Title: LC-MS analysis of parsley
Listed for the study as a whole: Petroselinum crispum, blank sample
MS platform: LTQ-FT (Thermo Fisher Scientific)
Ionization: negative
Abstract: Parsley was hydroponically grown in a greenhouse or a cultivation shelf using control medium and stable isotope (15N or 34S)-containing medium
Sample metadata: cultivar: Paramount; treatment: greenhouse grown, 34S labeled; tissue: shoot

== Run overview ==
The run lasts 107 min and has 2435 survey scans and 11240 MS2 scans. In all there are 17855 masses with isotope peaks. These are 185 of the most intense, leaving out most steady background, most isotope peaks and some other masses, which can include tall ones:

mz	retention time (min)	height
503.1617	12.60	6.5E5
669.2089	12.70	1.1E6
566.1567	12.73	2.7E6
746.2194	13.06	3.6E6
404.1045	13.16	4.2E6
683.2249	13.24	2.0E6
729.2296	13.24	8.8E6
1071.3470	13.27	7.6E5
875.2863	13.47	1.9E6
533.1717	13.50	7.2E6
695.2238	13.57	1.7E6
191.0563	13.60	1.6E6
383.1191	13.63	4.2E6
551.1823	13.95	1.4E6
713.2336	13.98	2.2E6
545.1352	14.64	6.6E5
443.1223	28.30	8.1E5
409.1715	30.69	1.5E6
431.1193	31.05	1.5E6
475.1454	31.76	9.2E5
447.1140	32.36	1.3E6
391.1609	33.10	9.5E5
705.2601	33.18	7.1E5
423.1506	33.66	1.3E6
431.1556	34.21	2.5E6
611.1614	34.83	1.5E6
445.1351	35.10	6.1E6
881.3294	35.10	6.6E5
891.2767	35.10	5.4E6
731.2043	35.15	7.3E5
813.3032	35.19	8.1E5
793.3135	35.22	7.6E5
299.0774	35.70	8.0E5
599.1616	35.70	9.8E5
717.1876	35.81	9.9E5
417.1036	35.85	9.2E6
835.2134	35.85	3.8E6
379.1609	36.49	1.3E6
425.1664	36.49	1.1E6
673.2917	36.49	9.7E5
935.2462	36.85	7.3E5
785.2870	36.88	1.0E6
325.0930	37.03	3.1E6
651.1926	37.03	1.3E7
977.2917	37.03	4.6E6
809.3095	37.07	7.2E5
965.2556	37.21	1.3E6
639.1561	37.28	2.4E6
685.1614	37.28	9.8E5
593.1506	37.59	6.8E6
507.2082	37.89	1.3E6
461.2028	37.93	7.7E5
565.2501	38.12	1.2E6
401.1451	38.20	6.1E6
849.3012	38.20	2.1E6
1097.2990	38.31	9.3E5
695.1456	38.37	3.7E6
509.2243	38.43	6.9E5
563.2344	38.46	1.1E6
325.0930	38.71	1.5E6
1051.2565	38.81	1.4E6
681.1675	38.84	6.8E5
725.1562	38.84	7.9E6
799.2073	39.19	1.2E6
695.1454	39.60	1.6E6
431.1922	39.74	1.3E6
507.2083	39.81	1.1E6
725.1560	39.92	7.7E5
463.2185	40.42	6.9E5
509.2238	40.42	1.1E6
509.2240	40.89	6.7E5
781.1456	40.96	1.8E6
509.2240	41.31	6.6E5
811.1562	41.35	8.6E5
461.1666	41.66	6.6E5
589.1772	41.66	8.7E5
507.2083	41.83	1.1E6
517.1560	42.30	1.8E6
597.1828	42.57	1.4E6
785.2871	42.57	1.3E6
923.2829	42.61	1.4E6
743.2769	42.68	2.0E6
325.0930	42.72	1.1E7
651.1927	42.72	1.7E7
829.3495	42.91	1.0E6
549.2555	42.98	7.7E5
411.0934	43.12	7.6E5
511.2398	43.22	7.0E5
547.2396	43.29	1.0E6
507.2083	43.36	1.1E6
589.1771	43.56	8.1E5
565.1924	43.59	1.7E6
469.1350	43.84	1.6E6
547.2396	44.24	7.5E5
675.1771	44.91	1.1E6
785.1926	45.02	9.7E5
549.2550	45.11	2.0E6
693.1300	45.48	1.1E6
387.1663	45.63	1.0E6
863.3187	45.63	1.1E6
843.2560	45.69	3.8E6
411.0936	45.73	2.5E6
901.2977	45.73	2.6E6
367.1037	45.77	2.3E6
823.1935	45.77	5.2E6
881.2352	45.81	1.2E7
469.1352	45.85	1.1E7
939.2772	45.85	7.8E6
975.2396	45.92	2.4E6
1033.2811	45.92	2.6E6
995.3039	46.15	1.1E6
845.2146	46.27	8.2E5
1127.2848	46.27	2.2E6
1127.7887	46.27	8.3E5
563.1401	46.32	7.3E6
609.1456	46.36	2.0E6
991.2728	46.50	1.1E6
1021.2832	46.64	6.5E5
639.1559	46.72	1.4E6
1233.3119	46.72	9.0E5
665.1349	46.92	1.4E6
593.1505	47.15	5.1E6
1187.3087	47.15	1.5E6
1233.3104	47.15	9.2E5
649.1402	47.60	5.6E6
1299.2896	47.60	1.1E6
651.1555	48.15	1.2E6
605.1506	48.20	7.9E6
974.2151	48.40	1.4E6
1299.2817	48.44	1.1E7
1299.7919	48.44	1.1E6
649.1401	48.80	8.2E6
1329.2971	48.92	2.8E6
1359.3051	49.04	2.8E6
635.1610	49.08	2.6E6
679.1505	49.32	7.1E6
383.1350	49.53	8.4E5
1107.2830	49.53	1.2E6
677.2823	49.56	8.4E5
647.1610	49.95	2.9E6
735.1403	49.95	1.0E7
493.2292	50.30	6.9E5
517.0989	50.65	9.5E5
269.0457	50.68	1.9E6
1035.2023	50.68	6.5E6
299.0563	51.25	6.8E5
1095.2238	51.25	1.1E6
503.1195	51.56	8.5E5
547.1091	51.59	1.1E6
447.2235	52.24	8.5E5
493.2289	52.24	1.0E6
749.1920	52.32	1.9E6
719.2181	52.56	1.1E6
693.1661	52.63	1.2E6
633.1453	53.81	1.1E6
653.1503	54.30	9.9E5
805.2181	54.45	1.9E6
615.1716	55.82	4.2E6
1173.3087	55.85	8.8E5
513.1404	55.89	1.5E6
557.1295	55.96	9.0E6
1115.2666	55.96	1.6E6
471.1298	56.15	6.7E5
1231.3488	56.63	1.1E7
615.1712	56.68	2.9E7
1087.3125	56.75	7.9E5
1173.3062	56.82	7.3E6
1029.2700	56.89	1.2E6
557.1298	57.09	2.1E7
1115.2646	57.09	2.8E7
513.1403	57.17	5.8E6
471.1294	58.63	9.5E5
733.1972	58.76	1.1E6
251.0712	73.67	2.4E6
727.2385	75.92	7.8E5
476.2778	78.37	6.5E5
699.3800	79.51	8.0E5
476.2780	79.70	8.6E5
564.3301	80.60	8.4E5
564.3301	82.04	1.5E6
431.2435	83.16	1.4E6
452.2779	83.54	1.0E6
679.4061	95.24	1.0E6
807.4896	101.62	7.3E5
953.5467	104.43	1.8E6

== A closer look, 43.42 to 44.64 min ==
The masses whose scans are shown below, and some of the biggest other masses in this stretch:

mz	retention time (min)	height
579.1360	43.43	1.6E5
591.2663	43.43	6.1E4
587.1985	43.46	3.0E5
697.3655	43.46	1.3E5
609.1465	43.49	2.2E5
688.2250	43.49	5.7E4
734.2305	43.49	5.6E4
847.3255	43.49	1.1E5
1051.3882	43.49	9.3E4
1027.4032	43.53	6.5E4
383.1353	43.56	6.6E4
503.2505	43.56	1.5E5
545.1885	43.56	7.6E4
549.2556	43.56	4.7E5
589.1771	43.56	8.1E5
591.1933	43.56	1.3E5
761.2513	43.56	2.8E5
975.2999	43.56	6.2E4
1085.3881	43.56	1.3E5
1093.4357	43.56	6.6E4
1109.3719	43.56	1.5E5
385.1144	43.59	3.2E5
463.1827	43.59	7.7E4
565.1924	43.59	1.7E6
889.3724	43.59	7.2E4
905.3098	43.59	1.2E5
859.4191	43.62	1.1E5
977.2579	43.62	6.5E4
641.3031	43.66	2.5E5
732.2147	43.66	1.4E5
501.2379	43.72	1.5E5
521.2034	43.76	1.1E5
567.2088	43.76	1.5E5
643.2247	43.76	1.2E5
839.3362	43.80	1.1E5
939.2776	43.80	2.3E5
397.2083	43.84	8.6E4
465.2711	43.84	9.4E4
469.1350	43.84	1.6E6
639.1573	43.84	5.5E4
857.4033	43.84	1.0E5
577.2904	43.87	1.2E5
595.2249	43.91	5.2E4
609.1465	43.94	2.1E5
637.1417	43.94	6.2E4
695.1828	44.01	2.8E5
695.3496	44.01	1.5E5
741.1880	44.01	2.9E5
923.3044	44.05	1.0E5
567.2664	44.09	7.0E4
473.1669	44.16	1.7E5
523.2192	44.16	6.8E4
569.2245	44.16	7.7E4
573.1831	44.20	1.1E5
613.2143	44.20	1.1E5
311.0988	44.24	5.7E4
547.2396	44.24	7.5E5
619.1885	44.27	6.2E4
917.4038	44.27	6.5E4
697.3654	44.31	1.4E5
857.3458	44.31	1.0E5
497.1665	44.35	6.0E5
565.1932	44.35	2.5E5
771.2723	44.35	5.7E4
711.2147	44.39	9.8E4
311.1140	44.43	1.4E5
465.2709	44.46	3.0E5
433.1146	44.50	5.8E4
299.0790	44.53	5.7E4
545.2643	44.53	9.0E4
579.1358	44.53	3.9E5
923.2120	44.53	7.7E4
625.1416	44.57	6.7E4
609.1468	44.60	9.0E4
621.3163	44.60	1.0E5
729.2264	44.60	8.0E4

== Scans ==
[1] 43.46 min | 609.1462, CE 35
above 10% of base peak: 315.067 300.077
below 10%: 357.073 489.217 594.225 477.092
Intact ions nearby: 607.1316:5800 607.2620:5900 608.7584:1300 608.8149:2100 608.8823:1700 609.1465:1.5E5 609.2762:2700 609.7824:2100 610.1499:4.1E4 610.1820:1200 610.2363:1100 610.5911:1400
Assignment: Ion formula C27H29O16-; adduct and structure open.
Annotated peaks:
  315.067: C20H11O4-

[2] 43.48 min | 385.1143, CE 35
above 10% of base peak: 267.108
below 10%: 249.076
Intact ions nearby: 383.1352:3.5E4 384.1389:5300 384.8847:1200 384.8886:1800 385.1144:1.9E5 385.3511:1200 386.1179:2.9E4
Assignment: Tentative composition C17H21O10-. A better scan would help confirm this.

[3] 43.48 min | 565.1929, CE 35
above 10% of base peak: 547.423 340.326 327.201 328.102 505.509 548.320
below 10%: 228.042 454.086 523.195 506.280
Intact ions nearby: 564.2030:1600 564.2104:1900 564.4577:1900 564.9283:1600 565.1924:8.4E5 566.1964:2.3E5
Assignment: Tentative composition C27H33O13-. Much of the strong signal is not assigned to this ion.

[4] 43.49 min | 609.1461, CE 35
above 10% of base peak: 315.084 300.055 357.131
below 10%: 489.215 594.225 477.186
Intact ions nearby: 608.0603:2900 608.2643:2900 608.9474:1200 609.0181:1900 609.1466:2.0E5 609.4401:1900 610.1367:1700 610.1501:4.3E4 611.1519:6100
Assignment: Ion formula C27H29O16-; adduct and structure open. A better scan would help confirm this.

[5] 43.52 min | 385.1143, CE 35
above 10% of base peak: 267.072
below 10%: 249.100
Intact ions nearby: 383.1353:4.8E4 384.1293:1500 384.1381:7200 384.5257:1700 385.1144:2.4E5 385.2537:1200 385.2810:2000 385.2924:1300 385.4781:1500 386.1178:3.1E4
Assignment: Tentative composition C17H21O10-. A better scan would help confirm this.
Annotated peaks:
  267.072: C9H15O9-

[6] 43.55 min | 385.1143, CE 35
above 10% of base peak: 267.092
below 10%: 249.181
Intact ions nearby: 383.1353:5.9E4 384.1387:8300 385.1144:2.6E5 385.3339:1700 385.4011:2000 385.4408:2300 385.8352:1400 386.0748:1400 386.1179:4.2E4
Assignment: Tentative composition C17H21O10-. A better scan would help confirm this. Much of the strong signal is not assigned to this ion.

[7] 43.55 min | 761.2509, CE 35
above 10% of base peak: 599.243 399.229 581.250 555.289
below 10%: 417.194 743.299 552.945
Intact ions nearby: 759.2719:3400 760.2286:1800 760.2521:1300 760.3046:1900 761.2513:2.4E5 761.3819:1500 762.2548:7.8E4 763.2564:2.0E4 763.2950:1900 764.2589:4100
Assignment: Ion formula C33H45O20-; adduct and structure open. A better scan would help confirm this.

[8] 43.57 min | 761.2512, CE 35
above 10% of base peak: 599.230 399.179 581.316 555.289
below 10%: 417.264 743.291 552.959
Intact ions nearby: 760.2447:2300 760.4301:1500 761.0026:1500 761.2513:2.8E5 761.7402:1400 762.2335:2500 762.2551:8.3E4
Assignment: Ion formula C33H45O20-; adduct and structure open. A better scan would help confirm this.

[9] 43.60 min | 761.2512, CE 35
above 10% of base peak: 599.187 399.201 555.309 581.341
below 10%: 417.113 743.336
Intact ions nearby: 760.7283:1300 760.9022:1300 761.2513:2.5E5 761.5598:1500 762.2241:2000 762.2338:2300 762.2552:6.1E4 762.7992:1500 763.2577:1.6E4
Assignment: Ion formula C33H45O20-; adduct and structure open. A better scan would help confirm this.

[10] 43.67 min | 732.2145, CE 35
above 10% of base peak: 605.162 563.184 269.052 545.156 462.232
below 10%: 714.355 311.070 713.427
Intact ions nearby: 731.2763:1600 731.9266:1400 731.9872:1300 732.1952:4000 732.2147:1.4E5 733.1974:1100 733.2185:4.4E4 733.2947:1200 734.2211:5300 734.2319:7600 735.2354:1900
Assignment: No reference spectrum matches. Formula candidates: C27H43NO20P-, score 0.19.

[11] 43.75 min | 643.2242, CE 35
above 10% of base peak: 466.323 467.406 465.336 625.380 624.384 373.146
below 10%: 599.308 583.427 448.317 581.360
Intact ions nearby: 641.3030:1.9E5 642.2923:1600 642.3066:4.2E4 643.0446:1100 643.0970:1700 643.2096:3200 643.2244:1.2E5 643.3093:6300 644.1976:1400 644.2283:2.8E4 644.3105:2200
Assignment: Tentative composition C29H39O16-. Much of the strong signal is not assigned to this ion.

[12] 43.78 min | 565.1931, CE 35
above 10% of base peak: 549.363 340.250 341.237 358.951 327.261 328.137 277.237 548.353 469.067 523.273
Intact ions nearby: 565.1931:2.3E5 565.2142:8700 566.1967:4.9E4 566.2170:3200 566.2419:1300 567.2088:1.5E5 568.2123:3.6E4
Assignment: Tentative composition C27H33O13-. Much of the strong signal is not assigned to this ion.

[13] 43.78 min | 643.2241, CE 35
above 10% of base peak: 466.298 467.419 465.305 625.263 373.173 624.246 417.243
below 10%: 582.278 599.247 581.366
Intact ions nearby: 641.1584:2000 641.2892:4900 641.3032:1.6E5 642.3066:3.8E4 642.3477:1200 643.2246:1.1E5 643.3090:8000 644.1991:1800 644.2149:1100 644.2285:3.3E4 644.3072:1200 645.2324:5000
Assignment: Tentative composition C29H39O16-. A better scan would help confirm this. Much of the strong signal is not assigned to this ion.

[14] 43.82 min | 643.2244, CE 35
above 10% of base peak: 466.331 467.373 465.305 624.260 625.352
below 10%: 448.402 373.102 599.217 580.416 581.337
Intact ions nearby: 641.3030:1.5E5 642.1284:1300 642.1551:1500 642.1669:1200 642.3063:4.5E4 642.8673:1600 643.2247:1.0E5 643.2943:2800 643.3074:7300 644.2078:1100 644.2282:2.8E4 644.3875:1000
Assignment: Tentative composition C29H39O16-. Much of the strong signal is not assigned to this ion.

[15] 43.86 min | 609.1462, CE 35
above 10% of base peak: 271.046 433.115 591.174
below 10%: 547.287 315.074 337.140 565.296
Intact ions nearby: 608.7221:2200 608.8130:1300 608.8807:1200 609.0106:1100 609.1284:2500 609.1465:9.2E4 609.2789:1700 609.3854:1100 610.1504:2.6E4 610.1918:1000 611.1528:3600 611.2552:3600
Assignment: Tentative composition C27H29O16-.
Chance of each structure for C27H30O16 [M-H]-:
  Shomaside A, COc1cc(C=CC(=O)OC(C(=O)O)C(O)(Cc2ccc(O)c(O)c2)C(=O)O)ccc1OC1OC(CO)C(O)C(O)C1O: 0.16
  none of these: 0.84
Annotated peaks:
  271.046: C11H11O8-
  315.074: C13H15O9-
  433.115: C21H21O10-

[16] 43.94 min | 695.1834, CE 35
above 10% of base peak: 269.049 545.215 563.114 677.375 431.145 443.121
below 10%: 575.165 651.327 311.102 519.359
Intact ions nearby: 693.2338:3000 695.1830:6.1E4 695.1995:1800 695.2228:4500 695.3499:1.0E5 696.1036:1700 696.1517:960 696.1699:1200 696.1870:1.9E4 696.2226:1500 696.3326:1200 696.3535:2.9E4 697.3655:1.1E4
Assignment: Tentative composition C31H35O18-. This ion alone may not settle the call. The spectrum may be mixed.

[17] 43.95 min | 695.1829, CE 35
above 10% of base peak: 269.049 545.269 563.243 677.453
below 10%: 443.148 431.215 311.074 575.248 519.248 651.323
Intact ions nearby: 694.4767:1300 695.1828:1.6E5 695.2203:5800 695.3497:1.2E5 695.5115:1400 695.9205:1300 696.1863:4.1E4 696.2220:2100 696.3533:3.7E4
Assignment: Tentative composition C31H35O18-. This ion alone may not settle the call. Much of the strong signal is not assigned to this ion.

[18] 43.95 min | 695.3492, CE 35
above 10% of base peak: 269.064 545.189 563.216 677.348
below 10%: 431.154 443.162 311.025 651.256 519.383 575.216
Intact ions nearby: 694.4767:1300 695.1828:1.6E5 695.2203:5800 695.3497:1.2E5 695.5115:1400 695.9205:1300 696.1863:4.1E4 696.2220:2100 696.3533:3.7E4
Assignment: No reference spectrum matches. Formula candidates: C40H50F3N2O3S-, score 0.18. The spectrum may be mixed.

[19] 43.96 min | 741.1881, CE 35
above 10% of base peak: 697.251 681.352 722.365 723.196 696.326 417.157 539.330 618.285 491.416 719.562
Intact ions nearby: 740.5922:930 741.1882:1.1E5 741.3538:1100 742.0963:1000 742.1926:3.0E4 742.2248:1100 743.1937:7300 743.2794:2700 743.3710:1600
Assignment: Tentative composition C32H37O20-. A better scan would help confirm this. Much of the strong signal is not assigned to this ion.

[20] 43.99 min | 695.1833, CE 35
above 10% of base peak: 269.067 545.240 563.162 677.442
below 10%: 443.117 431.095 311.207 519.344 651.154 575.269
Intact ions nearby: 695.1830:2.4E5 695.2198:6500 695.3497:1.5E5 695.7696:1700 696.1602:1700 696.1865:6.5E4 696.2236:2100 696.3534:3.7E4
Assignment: Tentative composition C31H35O18-. This ion alone may not settle the call.
Annotated peaks:
  269.067: C12H13O7-
  563.162: C23H31O16-

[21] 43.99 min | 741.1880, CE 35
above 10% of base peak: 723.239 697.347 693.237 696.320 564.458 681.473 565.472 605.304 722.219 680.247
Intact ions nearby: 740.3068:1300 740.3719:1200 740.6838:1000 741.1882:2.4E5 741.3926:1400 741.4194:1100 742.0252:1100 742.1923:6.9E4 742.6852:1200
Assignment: Tentative composition C32H37O20-. Much of the strong signal is not assigned to this ion.

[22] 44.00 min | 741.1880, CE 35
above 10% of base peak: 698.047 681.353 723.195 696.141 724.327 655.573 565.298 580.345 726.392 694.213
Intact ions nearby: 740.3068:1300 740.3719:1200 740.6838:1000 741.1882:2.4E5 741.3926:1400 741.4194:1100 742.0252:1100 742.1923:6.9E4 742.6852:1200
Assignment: Tentative composition C32H37O20-. Much of the strong signal is not assigned to this ion.

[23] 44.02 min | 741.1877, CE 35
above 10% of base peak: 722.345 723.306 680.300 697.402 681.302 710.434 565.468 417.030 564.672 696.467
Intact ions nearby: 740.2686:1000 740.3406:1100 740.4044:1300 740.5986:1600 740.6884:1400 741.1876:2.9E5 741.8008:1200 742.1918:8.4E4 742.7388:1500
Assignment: Tentative composition C32H37O20-. Much of the strong signal is not assigned to this ion.

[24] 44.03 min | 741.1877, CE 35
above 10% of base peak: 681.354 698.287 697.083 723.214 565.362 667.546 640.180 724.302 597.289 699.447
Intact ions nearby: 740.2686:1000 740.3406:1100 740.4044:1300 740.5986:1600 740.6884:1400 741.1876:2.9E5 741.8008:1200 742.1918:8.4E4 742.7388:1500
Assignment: Tentative composition C32H37O20-. Much of the strong signal is not assigned to this ion.

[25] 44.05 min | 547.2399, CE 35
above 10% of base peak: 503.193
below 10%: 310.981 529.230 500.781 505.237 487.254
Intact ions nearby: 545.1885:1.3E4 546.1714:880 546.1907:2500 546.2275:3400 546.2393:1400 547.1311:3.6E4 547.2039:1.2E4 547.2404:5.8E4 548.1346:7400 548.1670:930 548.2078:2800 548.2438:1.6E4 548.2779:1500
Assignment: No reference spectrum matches. Formula candidates: C24H40N2O10P-, score 0.19.

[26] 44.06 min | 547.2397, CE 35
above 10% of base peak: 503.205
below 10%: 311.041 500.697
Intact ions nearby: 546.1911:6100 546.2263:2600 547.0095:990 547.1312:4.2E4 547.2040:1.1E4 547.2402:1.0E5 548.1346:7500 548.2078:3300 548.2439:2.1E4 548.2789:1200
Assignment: Formula only (level 4): ion C32H33F2N2O4-; adduct uncertain.
Annotated peaks:
  503.205: C31H29F2O4- (CH4N2 lost)

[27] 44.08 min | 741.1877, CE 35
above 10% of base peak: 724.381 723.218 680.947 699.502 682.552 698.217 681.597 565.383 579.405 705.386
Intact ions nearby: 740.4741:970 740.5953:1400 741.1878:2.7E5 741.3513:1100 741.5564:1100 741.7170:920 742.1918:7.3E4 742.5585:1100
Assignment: Tentative composition C32H37O20-. Much of the strong signal is not assigned to this ion.

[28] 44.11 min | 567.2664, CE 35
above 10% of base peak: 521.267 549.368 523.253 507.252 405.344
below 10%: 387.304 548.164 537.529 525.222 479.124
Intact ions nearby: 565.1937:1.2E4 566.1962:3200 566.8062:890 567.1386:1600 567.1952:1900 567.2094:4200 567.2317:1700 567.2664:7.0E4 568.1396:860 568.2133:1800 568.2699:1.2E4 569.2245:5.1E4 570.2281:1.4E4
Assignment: Tentative composition C25H43O14-.

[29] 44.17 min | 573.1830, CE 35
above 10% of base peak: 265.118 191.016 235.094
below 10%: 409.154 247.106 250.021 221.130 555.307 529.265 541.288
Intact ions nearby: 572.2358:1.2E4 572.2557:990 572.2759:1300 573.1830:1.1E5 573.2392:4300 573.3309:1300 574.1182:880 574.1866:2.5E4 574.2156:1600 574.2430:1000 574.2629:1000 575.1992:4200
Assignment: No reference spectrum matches. Formula candidates: C26H29N4O11-, score 0.12.

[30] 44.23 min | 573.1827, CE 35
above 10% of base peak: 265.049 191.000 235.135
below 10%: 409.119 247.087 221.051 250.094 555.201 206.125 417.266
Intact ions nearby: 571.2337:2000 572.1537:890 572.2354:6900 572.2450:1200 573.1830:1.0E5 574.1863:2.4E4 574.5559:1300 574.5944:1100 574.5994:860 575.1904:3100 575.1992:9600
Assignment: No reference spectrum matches. No formula scored well.

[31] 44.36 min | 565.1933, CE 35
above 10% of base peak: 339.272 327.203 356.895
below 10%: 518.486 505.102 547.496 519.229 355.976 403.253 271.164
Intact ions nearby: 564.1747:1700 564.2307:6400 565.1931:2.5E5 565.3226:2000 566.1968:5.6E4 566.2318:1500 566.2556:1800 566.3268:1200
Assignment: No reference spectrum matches. Formula candidates: C22H38N4O7PS2-, score 0.15.

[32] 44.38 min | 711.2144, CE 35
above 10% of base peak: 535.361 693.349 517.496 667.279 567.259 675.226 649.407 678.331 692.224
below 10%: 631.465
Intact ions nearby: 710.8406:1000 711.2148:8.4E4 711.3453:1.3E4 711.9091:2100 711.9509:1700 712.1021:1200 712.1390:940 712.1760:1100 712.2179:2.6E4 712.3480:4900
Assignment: Tentative composition C32H39O18-. Much of the strong signal is not assigned to this ion.

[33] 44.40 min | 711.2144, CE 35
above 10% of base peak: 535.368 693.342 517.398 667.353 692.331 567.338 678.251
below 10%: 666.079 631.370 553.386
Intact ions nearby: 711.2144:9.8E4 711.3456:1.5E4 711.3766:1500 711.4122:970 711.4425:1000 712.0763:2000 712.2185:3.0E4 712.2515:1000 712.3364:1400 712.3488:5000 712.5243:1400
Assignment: Tentative composition C32H39O18-. Much of the strong signal is not assigned to this ion.

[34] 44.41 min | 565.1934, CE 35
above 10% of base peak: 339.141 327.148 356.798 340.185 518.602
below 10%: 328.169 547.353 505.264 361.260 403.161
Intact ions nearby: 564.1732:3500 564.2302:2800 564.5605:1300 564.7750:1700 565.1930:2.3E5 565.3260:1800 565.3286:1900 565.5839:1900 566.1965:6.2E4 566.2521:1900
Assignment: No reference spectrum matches. Formula candidates: C28H29N4O9-, score 0.11.

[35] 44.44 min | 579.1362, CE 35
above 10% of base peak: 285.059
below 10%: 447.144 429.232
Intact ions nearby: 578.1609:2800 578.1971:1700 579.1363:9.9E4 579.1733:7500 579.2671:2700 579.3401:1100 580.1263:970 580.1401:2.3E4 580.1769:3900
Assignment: Tentative composition C26H27O15-. A better scan would help confirm this.

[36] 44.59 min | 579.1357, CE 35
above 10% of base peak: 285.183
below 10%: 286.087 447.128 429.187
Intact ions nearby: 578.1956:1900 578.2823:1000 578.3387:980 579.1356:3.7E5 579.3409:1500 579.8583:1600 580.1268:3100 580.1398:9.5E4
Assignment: Ion formula C26H27O15-; adduct and structure open. A better scan would help confirm this. Much of the strong signal is not assigned to this ion.

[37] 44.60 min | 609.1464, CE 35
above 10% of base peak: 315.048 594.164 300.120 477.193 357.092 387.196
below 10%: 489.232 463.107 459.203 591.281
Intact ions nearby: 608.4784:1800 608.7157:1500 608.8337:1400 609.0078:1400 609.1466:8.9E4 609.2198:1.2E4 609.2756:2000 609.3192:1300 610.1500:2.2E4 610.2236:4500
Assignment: Tentative composition C27H29O16-. A better scan would help confirm this.

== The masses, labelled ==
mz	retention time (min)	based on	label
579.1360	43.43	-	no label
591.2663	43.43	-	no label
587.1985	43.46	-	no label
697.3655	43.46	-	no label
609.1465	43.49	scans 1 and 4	C27H29O16-
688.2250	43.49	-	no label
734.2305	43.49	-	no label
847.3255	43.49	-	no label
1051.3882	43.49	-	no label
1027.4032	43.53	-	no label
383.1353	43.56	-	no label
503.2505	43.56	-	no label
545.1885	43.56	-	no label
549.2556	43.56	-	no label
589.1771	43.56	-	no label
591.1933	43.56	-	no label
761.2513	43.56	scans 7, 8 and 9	probably C33H45O20-
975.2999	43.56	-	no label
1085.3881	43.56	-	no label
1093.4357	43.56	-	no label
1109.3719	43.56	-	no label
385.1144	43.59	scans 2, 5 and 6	tentatively C17H21O10-
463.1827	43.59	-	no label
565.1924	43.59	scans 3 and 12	tentatively C27H33O13- (the spectrum may be mixed)
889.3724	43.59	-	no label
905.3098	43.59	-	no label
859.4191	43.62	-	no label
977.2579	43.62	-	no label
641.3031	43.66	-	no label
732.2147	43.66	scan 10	no label
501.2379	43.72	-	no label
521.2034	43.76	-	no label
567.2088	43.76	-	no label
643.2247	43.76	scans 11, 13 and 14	tentatively C29H39O16- (the spectrum may be mixed)
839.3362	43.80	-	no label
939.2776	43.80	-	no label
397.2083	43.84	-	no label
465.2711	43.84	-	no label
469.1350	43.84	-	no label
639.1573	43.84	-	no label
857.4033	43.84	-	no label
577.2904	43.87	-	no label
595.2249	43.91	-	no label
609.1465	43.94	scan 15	tentatively C27H29O16-
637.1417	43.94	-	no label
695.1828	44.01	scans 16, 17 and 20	tentatively C31H35O18- (the spectrum may be mixed)
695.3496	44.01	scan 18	no label
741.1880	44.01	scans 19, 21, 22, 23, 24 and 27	tentatively C32H37O20- (the spectrum may be mixed)
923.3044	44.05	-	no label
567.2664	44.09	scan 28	tentatively C25H43O14-
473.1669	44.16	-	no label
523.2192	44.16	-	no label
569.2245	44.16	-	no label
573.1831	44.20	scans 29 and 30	no label
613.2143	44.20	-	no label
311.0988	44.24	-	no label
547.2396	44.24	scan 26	C32H33F2N2O4-
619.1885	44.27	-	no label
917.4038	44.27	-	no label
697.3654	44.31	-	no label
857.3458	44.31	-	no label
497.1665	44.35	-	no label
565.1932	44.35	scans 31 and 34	no label
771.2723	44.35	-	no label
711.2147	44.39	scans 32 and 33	tentatively C32H39O18- (the spectrum may be mixed)
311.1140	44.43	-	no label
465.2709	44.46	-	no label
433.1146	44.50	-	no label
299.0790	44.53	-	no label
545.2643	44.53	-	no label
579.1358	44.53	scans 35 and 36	tentatively C26H27O15-
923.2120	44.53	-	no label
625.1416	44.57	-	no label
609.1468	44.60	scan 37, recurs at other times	tentatively C27H29O16- (perhaps background, or a peak's tail)
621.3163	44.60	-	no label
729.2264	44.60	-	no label